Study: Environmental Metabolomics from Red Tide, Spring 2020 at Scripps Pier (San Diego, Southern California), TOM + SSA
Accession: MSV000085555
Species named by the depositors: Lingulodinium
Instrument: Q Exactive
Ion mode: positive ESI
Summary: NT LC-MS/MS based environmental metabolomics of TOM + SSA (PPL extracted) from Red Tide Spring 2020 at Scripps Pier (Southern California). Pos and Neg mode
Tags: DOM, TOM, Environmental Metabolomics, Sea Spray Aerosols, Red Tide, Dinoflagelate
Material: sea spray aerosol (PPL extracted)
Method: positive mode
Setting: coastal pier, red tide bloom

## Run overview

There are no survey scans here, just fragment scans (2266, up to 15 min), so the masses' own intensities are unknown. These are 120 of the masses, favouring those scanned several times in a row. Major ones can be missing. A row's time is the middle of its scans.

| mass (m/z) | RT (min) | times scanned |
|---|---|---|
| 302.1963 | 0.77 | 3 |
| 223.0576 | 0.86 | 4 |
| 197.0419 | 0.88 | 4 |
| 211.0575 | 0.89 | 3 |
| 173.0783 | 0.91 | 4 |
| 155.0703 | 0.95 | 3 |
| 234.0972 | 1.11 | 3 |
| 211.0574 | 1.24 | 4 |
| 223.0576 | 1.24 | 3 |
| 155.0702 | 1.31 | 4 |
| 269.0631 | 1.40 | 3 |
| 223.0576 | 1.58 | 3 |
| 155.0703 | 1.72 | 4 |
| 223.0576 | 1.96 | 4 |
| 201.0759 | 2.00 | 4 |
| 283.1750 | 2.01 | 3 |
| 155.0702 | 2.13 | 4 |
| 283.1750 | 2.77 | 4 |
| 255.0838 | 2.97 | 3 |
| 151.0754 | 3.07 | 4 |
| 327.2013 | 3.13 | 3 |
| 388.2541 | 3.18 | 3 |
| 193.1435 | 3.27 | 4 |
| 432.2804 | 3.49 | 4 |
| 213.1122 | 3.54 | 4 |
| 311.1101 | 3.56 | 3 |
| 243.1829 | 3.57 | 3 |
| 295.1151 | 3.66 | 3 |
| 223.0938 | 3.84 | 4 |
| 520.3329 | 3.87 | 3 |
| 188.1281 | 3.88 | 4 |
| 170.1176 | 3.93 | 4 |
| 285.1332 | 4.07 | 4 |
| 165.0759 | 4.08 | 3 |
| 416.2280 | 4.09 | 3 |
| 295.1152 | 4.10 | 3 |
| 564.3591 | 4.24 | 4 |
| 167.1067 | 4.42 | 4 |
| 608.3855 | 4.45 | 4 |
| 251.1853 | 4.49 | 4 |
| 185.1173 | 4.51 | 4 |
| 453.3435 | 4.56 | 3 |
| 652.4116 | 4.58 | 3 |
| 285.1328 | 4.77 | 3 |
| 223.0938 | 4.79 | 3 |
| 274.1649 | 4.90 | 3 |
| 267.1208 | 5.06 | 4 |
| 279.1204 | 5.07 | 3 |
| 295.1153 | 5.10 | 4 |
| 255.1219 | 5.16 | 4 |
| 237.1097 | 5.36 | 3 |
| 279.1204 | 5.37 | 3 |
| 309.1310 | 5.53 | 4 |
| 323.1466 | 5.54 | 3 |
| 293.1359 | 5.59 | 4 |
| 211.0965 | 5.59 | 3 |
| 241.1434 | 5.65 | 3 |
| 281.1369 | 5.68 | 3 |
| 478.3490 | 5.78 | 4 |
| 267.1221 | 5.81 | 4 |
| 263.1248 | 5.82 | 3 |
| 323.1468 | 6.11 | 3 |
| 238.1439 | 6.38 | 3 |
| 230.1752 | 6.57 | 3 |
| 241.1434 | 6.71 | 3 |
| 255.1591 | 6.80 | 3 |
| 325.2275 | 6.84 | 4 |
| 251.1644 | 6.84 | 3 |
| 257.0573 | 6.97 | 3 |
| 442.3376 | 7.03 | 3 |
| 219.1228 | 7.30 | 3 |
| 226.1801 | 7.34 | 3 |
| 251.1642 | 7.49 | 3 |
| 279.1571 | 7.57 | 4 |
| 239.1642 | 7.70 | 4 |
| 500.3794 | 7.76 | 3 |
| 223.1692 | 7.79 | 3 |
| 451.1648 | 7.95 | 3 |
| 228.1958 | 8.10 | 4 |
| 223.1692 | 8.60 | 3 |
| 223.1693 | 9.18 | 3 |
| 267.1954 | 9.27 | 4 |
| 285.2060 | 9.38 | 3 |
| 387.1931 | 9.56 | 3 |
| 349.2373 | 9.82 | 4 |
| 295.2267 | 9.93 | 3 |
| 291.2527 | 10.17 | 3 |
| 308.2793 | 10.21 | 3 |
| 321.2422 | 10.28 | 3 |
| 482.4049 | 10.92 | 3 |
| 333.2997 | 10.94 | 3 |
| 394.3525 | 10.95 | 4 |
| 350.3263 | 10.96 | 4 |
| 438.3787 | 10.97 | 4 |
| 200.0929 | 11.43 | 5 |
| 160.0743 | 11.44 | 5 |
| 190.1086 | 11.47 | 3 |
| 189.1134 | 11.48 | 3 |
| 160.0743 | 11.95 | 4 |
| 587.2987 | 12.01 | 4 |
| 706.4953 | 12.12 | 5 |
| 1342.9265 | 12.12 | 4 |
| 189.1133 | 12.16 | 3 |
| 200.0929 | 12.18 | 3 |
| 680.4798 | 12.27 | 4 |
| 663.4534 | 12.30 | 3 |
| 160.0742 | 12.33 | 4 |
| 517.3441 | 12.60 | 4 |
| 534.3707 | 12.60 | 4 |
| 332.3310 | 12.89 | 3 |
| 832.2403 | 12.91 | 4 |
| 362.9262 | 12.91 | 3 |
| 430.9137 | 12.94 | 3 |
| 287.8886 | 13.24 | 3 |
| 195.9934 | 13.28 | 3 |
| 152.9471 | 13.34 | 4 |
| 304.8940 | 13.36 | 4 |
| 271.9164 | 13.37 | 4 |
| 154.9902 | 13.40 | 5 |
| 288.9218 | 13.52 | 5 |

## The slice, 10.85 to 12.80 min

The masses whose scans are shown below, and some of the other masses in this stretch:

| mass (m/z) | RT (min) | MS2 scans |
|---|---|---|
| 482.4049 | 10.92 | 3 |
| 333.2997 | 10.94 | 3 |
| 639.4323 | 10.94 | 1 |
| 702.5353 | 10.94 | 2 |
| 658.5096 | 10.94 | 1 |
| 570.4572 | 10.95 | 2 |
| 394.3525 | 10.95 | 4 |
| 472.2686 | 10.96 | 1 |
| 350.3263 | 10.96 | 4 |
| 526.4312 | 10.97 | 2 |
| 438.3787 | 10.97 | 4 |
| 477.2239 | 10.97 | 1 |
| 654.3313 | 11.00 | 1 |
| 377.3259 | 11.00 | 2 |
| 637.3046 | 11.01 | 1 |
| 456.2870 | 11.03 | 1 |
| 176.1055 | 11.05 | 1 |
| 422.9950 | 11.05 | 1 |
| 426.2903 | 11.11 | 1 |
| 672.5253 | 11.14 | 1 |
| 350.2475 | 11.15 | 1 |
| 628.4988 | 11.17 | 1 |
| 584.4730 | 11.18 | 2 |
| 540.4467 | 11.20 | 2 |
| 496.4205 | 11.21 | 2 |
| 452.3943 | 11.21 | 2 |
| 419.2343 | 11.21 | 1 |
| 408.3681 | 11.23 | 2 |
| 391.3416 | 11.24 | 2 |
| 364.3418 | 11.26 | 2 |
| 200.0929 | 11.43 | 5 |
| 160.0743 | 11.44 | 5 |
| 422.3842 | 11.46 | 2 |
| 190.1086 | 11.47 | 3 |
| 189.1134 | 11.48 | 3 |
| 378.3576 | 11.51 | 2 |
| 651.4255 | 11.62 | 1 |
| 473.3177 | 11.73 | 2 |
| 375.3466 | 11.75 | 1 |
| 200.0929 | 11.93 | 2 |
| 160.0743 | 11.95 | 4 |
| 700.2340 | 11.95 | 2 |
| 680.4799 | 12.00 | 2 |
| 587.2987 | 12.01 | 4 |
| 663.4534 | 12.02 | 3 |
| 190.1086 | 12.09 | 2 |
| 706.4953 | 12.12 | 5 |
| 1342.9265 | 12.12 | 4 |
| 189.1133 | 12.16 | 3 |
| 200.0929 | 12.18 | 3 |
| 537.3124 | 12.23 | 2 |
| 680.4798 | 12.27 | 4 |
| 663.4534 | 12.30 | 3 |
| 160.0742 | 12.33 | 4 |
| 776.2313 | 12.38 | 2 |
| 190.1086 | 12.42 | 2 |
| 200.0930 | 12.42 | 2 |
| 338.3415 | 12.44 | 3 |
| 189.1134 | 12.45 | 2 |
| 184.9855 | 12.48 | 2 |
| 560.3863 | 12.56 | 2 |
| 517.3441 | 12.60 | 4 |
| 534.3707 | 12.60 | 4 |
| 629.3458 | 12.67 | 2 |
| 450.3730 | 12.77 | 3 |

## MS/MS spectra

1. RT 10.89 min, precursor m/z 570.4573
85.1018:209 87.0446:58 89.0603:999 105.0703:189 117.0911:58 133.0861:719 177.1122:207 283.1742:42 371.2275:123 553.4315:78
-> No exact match. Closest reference: Polidocanol, CCCCCCCCCCCCOCCOCCOCCOCCOCCOCCOCCOCCOCCO ([M+NH4]+ 600.4681), shifted by -30.0106 (-CH2O). 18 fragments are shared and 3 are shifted. Likely C29H60O9, observed as [M+NH4]+. Treat the relationship as a lead only.
Peaks: 85.1018: C6H13+; 87.0446: C4H7O2+; 89.0603: C4H9O2+; 117.0911: C6H13O2+; 133.0861: C6H13O3+; 177.1122: C8H17O4+; 371.2275: C16H35O9+; 553.4315: C29H61O9+ (NH3 lost)

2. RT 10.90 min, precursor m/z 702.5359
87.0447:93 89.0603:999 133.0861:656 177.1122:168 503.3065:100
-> Best ion formula, uncertain: C35H76NO12+.
Ranked candidates for C35H72O12 [M+NH4]+: CCCCCCCCCCCCCOCCOCCOCCOCCOCCOCCOCCOCCOCCOCCOCCO (0.41); none of these (0.59)
Peaks: 87.0447: C4H7O2+; 89.0603: C4H9O2+; 133.0861: C6H13O3+; 177.1122: C8H17O4+; 503.3065: C22H47O12+

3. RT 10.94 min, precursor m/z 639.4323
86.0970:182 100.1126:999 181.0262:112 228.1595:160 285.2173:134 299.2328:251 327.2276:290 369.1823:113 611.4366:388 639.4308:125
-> C33H59N4O8+; most likely C33H58N4O8 as [M+H]+. No structure assigned. Class: Peptidomimetics.
Peaks: 86.0970: C5H12N+; 100.1126: C6H14N+; 228.1595: C12H22NO3+; 285.2173: C15H29N2O3+; 639.4308: precursor

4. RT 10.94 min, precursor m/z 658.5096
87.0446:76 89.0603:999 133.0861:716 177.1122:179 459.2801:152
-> C33H72NO11+; most likely C33H68O11 as [M+NH4]+. No structure assigned. Class: Organooxygen compounds.
Ranked candidates for C33H68O11 [M+NH4]+: C13-Alcohol-10-ethoxylate, CCCCCCCCCCCCCOCCOCCOCCOCCOCCOCCOCCOCCOCCOCCO (0.23); CCCCCCCCCCCC(C)OCCOCCOCCOCCOCCOCCOCCOCCOCCOCCO (0.20); CC(C)CCCCCCCCCCOCCOCCOCCOCCOCCOCCOCCOCCOCCOCCO (0.05); none of these (0.52)
Peaks: 87.0446: C4H7O2+; 89.0603: C4H9O2+; 133.0861: C6H13O3+; 177.1122: C8H17O4+; 459.2801: C20H43O11+

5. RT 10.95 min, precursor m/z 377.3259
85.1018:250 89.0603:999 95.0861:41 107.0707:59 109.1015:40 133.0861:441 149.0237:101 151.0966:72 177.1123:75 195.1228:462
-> Ion formula C21H45O5+; adduct and structure open. Class: Organooxygen compounds.
Peaks: 85.1018: C6H13+; 95.0861: C7H11+; 107.0707: C4H11O3+; 109.1015: C8H13+; 151.0966: C6H15O4+; 195.1228: C8H19O5+

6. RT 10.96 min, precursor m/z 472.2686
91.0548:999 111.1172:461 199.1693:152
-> [M+NH4]+ of C27H34O6; a weak lead is CC(C)C(=O)OCC(C)(C)C(OC(=O)c1ccccc1C(=O)OCc1ccccc1)C(C)C or something close to it. Class: Benzene and substituted derivatives.
Peaks: 91.0548: C7H7+; 111.1172: C8H15+; 199.1693: C12H23O2+

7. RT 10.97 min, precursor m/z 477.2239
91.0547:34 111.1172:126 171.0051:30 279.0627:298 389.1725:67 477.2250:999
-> Appears at about the same time as scan 6, and the two masses fit one molecule, C27H34O6, as [M+NH4]+ there and [M+Na]+ here. [M+Na]+ of C27H34O6; a weak lead is CC(C)C(=O)OCC(C)(C)C(OC(=O)c1ccccc1C(=O)OCc1ccccc1)C(C)C or something close to it. Class: Benzene and substituted derivatives.
Peaks: 91.0547: C7H7+; 111.1172: C8H15+; 279.0627: C15H12NaO4+; 389.1725: C23H26NaO4+ (C4H8O2 lost); 477.2250: precursor

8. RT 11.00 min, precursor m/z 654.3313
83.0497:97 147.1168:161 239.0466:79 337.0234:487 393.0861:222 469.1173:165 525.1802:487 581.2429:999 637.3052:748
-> [M+NH4]+ of C33H50O8P2; best candidate, uncertain: CC(C)(C)c1ccc(OP2(=O)OCC3(CO2)COP(=O)(Oc2ccc(C(C)(C)C)cc2C(C)(C)C)OC3)c(C(C)(C)C)c1. Class: Organic phosphoric acids and derivatives.
Ranked candidates for C33H50O8P2 [M+NH4]+: CC(C)(C)c1ccc(OP2(=O)OCC3(CO2)COP(=O)(Oc2ccc(C(C)(C)C)cc2C(C)(C)C)OC3)c(C(C)(C)C)c1 (0.66); none of these (0.34)
Peaks: 83.0497: C5H7O+; 147.1168: C11H15+; 239.0466: C11H12O4P+; 525.1802: C25H35O8P2+; 581.2429: C29H43O8P2+ (C4H11N lost); 637.3052: C33H51O8P2+ (NH3 lost)

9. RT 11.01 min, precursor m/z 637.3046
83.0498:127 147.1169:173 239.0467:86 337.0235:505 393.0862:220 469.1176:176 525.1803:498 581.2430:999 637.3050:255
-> Appears at about the same time as scan 8, and the two masses fit one molecule, C33H50O8P2, as [M+NH4]+ there and [M+H]+ here. [M+H]+ of C33H50O8P2; best candidate, uncertain: CC(C)(C)c1ccc(OP2(=O)OCC3(CO2)COP(=O)(Oc2ccc(C(C)(C)C)cc2C(C)(C)C)OC3)c(C(C)(C)C)c1. Class: Organic phosphoric acids and derivatives.
Ranked candidates for C33H50O8P2 [M+H]+: CC(C)(C)c1ccc(OP2(=O)OCC3(CO2)COP(=O)(Oc2ccc(C(C)(C)C)cc2C(C)(C)C)OC3)c(C(C)(C)C)c1 (0.65); none of these (0.35)
Peaks: 83.0498: C5H7O+; 147.1169: C11H15+; 239.0467: C11H12O4P+; 393.0862: C15H23O8P2+; 469.1176: C21H27O8P2+; 525.1803: C25H35O8P2+; 581.2430: C29H43O8P2+ (C4H8 lost); 637.3050: precursor

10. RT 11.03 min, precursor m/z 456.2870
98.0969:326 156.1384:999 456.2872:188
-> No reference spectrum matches. Ranked ion formulas (unconfirmed): C24H43NO5P+, score 0.41. By mass alone: 156.1384 C9H18NO+, 98.0969 C6H12N+.

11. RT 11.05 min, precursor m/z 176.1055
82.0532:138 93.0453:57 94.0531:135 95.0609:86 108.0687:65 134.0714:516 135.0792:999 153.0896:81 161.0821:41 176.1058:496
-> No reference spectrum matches. No formula scored well. By mass alone: 134.0714 C7H8N3+.

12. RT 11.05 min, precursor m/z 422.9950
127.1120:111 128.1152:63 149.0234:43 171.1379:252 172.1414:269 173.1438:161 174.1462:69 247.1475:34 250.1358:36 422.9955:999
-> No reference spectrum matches. No formula scored well. By mass alone: 149.0234 C8H5O3+, 127.1120 C8H15O+.

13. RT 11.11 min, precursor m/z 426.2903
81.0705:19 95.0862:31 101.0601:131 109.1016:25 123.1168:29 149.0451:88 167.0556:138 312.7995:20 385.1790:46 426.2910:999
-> Likely siloxane background ion.

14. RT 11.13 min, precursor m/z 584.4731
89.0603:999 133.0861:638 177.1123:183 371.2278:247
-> [M+NH4]+ of C30H62O9; a weak lead is CCCCCCCCCCCCCCOCCOCCOCCOCCOCCOCCOCCOCCO or something close to it. Class: Organooxygen compounds.
Peaks: 89.0603: C4H9O2+; 133.0861: C6H13O3+; 177.1123: C8H17O4+; 371.2278: C16H35O9+

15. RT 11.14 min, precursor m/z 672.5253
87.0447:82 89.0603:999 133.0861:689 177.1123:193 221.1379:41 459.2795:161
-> C34H74NO11+; most likely C34H70O11 as [M+NH4]+. No structure assigned. Class: Organooxygen compounds.
Ranked candidates for C34H70O11 [M+NH4]+: CCCCCCCCCCCCCCOCCOCCOCCOCCOCCOCCOCCOCCOCCOCCO (0.28); CCCCCCCCCCCCC(C)OCCOCCOCCOCCOCCOCCOCCOCCOCCOCCO (in silico) (0.05); none of these (0.67)
Peaks: 87.0447: C4H7O2+; 89.0603: C4H9O2+; 133.0861: C6H13O3+; 177.1123: C8H17O4+

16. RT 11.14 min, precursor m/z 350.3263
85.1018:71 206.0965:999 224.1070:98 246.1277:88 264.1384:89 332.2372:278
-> Ion formula C19H44NO4+; adduct and structure open. A better scan would help confirm this.

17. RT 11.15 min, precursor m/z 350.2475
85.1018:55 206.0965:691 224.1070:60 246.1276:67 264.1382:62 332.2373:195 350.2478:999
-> Ion formula C24H32NO+; adduct and structure open.
Peaks: 85.1018: C6H13+; 206.0965: C15H12N+; 224.1070: C15H14NO+; 264.1382: C18H18NO+ (C6H14 lost); 332.2373: C24H30N+ (H2O lost); 350.2478: precursor

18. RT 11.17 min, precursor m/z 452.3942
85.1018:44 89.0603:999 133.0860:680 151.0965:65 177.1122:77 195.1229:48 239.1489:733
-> Likely CCCCCCCCCCCCCCOCCOCCOCCOCCOCCO or a close isomer (C24H50O6, [M+NH4]+). Class: Organooxygen compounds.
Peaks: 85.1018: C6H13+; 151.0965: C6H15O4+; 195.1229: C8H19O5+; 239.1489: C10H23O6+

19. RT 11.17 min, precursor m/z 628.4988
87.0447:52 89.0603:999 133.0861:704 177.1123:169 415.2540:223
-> [M+NH4]+ of C32H66O10; a weak lead is CCCCCCCCCCCCCCOCCOCCOCCOCCOCCOCCOCCOCCOCCO or something close to it. Class: Organooxygen compounds.
Peaks: 87.0447: C4H7O2+; 89.0603: C4H9O2+; 133.0861: C6H13O3+; 177.1123: C8H17O4+; 415.2540: C18H39O10+

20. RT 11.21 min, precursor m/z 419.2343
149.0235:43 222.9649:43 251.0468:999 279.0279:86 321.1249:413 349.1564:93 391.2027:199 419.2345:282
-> C24H36O4P+; most likely C24H35O4P as [M+H]+. No structure assigned.
Ranked candidates for C24H35O4P [M+H]+: dodecyl diphenyl phosphate, CCCCCCCCCCCCOP(=O)(Oc1ccccc1)Oc1ccccc1 (0.46); 10-methylundecyl diphenyl phosphate, CC(C)CCCCCCCCCOP(=O)(Oc1ccccc1)Oc1ccccc1 (0.17); none of these (0.37)
Peaks: 251.0468: C12H12O4P+; 349.1564: C19H26O4P+ (C5H10 lost); 419.2345: precursor

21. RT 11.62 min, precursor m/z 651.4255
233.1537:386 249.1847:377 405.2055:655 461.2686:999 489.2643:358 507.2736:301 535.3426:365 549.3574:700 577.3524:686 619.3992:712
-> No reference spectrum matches. No formula scored well.

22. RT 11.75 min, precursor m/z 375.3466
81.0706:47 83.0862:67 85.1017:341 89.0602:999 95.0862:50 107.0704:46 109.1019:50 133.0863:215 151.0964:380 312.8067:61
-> Likely 2-[2-(2-hexadecoxyethoxy)ethoxy]ethanol, CCCCCCCCCCCCCCCCOCCOCCOCCO or a close isomer (C22H46O4, [M+H]+). Class: Organooxygen compounds.
Peaks: 81.0706: C6H9+; 83.0862: C6H11+; 85.1017: C6H13+; 95.0862: C7H11+; 107.0704: C4H11O3+; 109.1019: C8H13+; 151.0964: C6H15O4+

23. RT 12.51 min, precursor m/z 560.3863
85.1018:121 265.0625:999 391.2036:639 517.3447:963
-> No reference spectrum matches. Ranked ion formulas (unconfirmed): C33H55NO4P+, score 0.43. By mass alone: 85.1018 C6H13+.

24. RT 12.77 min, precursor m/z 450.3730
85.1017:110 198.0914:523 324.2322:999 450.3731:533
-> Best ion formula, uncertain: C31H48NO+.
Ranked candidates for C31H47NO [M+H]+: 1-(4-nonoxyphenyl)-N-(4-nonylphenyl)methanimine, CCCCCCCCCOc1ccc(C=Nc2ccc(CCCCCCCCC)cc2)cc1 (0.04); CC(C)CC(C)CC(C)c1ccc2c(c1)COc1cc(C(C)CC(C)CC(C)C)ccc1N2 (0.03); CCCCCCC(C)(C)c1ccc(N(C=O)c2ccc(C(C)(C)CCCCCC)cc2)cc1 (in silico) (0.03); none of these (0.90)
Peaks: 85.1017: C6H13+; 198.0914: C13H12NO+; 324.2322: C22H30NO+; 450.3731: precursor

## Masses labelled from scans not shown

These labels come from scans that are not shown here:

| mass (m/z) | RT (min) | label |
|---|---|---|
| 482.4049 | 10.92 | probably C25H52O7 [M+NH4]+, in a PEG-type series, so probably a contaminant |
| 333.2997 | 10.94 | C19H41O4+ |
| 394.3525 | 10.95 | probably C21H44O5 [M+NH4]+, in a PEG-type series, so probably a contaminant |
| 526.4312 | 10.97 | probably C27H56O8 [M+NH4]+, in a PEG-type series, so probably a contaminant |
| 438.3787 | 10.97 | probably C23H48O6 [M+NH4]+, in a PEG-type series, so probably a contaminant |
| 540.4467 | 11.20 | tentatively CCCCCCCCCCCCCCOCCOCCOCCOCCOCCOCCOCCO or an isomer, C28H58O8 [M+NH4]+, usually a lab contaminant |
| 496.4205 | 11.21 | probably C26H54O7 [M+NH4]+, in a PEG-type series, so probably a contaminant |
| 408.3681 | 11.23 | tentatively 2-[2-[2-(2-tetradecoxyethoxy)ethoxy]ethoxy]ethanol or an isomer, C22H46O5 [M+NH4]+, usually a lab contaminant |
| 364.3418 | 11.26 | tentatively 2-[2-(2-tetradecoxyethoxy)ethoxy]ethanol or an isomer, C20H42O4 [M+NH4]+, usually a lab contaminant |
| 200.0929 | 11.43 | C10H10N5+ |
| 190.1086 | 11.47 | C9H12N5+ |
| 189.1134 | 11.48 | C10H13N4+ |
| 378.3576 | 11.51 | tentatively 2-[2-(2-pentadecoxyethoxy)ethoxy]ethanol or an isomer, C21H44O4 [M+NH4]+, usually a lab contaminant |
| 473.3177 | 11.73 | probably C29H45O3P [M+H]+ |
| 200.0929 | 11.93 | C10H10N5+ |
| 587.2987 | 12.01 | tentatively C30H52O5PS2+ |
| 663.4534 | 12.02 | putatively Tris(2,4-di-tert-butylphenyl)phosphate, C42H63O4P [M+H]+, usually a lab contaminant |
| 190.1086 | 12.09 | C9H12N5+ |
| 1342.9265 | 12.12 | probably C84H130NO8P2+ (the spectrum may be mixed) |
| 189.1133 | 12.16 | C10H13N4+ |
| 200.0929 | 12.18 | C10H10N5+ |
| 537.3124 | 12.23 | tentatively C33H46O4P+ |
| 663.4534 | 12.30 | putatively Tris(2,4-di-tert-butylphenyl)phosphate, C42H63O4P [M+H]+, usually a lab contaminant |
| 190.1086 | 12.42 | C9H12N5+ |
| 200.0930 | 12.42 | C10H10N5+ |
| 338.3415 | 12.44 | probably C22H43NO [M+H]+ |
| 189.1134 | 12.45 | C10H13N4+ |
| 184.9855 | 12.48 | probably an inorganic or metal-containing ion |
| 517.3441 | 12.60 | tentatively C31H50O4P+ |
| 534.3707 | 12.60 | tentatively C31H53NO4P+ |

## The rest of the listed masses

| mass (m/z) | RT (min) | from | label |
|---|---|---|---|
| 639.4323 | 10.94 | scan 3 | probably C33H58N4O8 [M+H]+ |
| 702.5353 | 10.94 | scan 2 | tentatively C35H76NO12+ |
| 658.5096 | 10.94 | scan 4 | probably C33H68O11 [M+NH4]+ |
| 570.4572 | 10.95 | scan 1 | probably C29H60O9 [M+NH4]+, in a PEG-type series, so probably a contaminant |
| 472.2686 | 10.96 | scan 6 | tentatively CC(C)C(=O)OCC(C)(C)C(OC(=O)c1ccccc1C(=O)OCc1ccccc1)C(C)C or an isomer, C27H34O6 [M+NH4]+, usually a lab contaminant |
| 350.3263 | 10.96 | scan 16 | probably C19H44NO4+, in a PEG-type series, so probably a contaminant |
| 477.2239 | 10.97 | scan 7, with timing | probably [M+Na]+ of the molecule that gives 472.2686 (C27H34O6), usually a lab contaminant |
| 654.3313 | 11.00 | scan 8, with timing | probably [M+NH4]+ of the molecule that gives 637.3046 (C33H50O8P2), usually a lab contaminant |
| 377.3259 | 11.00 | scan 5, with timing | probably [M+H]+ of the molecule that gives 394.3525 (C21H44O5), in a PEG-type series, so probably a contaminant |
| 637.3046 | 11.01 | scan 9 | tentatively CC(C)(C)c1ccc(OP2(=O)OCC3(CO2)COP(=O)(Oc2ccc(C(C)(C)C)cc2C(C)(C)C)OC3)c(C(C)(C)C)c1, C33H50O8P2 [M+H]+, usually a lab contaminant |
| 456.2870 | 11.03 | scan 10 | unlabelled |
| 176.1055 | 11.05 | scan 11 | unlabelled |
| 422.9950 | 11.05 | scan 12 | unlabelled |
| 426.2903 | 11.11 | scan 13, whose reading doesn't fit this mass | unlabelled |
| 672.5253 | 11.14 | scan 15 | probably C34H70O11 [M+NH4]+, in a PEG-type series, so probably a contaminant |
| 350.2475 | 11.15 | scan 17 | C24H32NO+ |
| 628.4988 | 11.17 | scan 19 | tentatively CCCCCCCCCCCCCCOCCOCCOCCOCCOCCOCCOCCOCCOCCO or an isomer, C32H66O10 [M+NH4]+, usually a lab contaminant |
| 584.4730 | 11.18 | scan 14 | tentatively CCCCCCCCCCCCCCOCCOCCOCCOCCOCCOCCOCCOCCO or an isomer, C30H62O9 [M+NH4]+, usually a lab contaminant |
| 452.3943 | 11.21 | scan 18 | likely CCCCCCCCCCCCCCOCCOCCOCCOCCOCCO or an isomer, C24H50O6 [M+NH4]+, usually a lab contaminant |
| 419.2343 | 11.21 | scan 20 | probably C24H35O4P [M+H]+ |
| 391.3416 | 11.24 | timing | probably [M+H]+ of the molecule that gives 408.3681 (C22H46O5), usually a lab contaminant |
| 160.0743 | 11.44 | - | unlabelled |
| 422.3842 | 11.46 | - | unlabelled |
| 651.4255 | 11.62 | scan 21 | unlabelled |
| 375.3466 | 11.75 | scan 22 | likely 2-[2-(2-hexadecoxyethoxy)ethoxy]ethanol or an isomer, C22H46O4 [M+H]+, usually a lab contaminant |
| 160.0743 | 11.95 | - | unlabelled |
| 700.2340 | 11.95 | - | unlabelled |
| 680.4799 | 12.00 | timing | probably [M+NH4]+ of the molecule that gives 663.4534 (putatively Tris(2,4-di-tert-butylphenyl)phosphate), usually a lab contaminant |
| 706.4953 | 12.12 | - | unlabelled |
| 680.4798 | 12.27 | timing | probably [M+NH4]+ of the molecule that gives 663.4534 (putatively Tris(2,4-di-tert-butylphenyl)phosphate), usually a lab contaminant |
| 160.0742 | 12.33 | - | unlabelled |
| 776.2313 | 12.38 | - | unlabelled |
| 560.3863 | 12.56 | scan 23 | unlabelled |
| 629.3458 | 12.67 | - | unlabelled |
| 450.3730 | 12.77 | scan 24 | tentatively C31H48NO+ |

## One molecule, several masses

- At 10.95 min, 2 masses probably come from one molecule, C21H44O5, in a PEG-type series, so probably a contaminant: 394.3525 [M+NH4]+ and 377.3259 [M+H]+.
- At 10.96 min, 2 masses probably come from one molecule, tentatively CC(C)C(=O)OCC(C)(C)C(OC(=O)c1ccccc1C(=O)OCc1ccccc1)C(C)C or an isomer (C27H34O6), usually a lab contaminant: 472.2686 [M+NH4]+ and 477.2239 [M+Na]+.
- At 11.01 min, 2 masses probably come from one molecule, tentatively CC(C)(C)c1ccc(OP2(=O)OCC3(CO2)COP(=O)(Oc2ccc(C(C)(C)C)cc2C(C)(C)C)OC3)c(C(C)(C)C)c1 (C33H50O8P2), usually a lab contaminant: 637.3046 [M+H]+ and 654.3313 [M+NH4]+.
- At 11.23 min, 2 masses probably come from one molecule, tentatively 2-[2-[2-(2-tetradecoxyethoxy)ethoxy]ethoxy]ethanol or an isomer (C22H46O5), usually a lab contaminant: 408.3681 [M+NH4]+ and 391.3416 [M+H]+.
- At 12.02 min, 2 masses probably come from one molecule, putatively Tris(2,4-di-tert-butylphenyl)phosphate (C42H63O4P), usually a lab contaminant: 663.4534 [M+H]+ and 680.4799 [M+NH4]+.
- At 12.30 min, 2 masses probably come from one molecule, putatively Tris(2,4-di-tert-butylphenyl)phosphate (C42H63O4P), usually a lab contaminant: 663.4534 [M+H]+ and 680.4798 [M+NH4]+.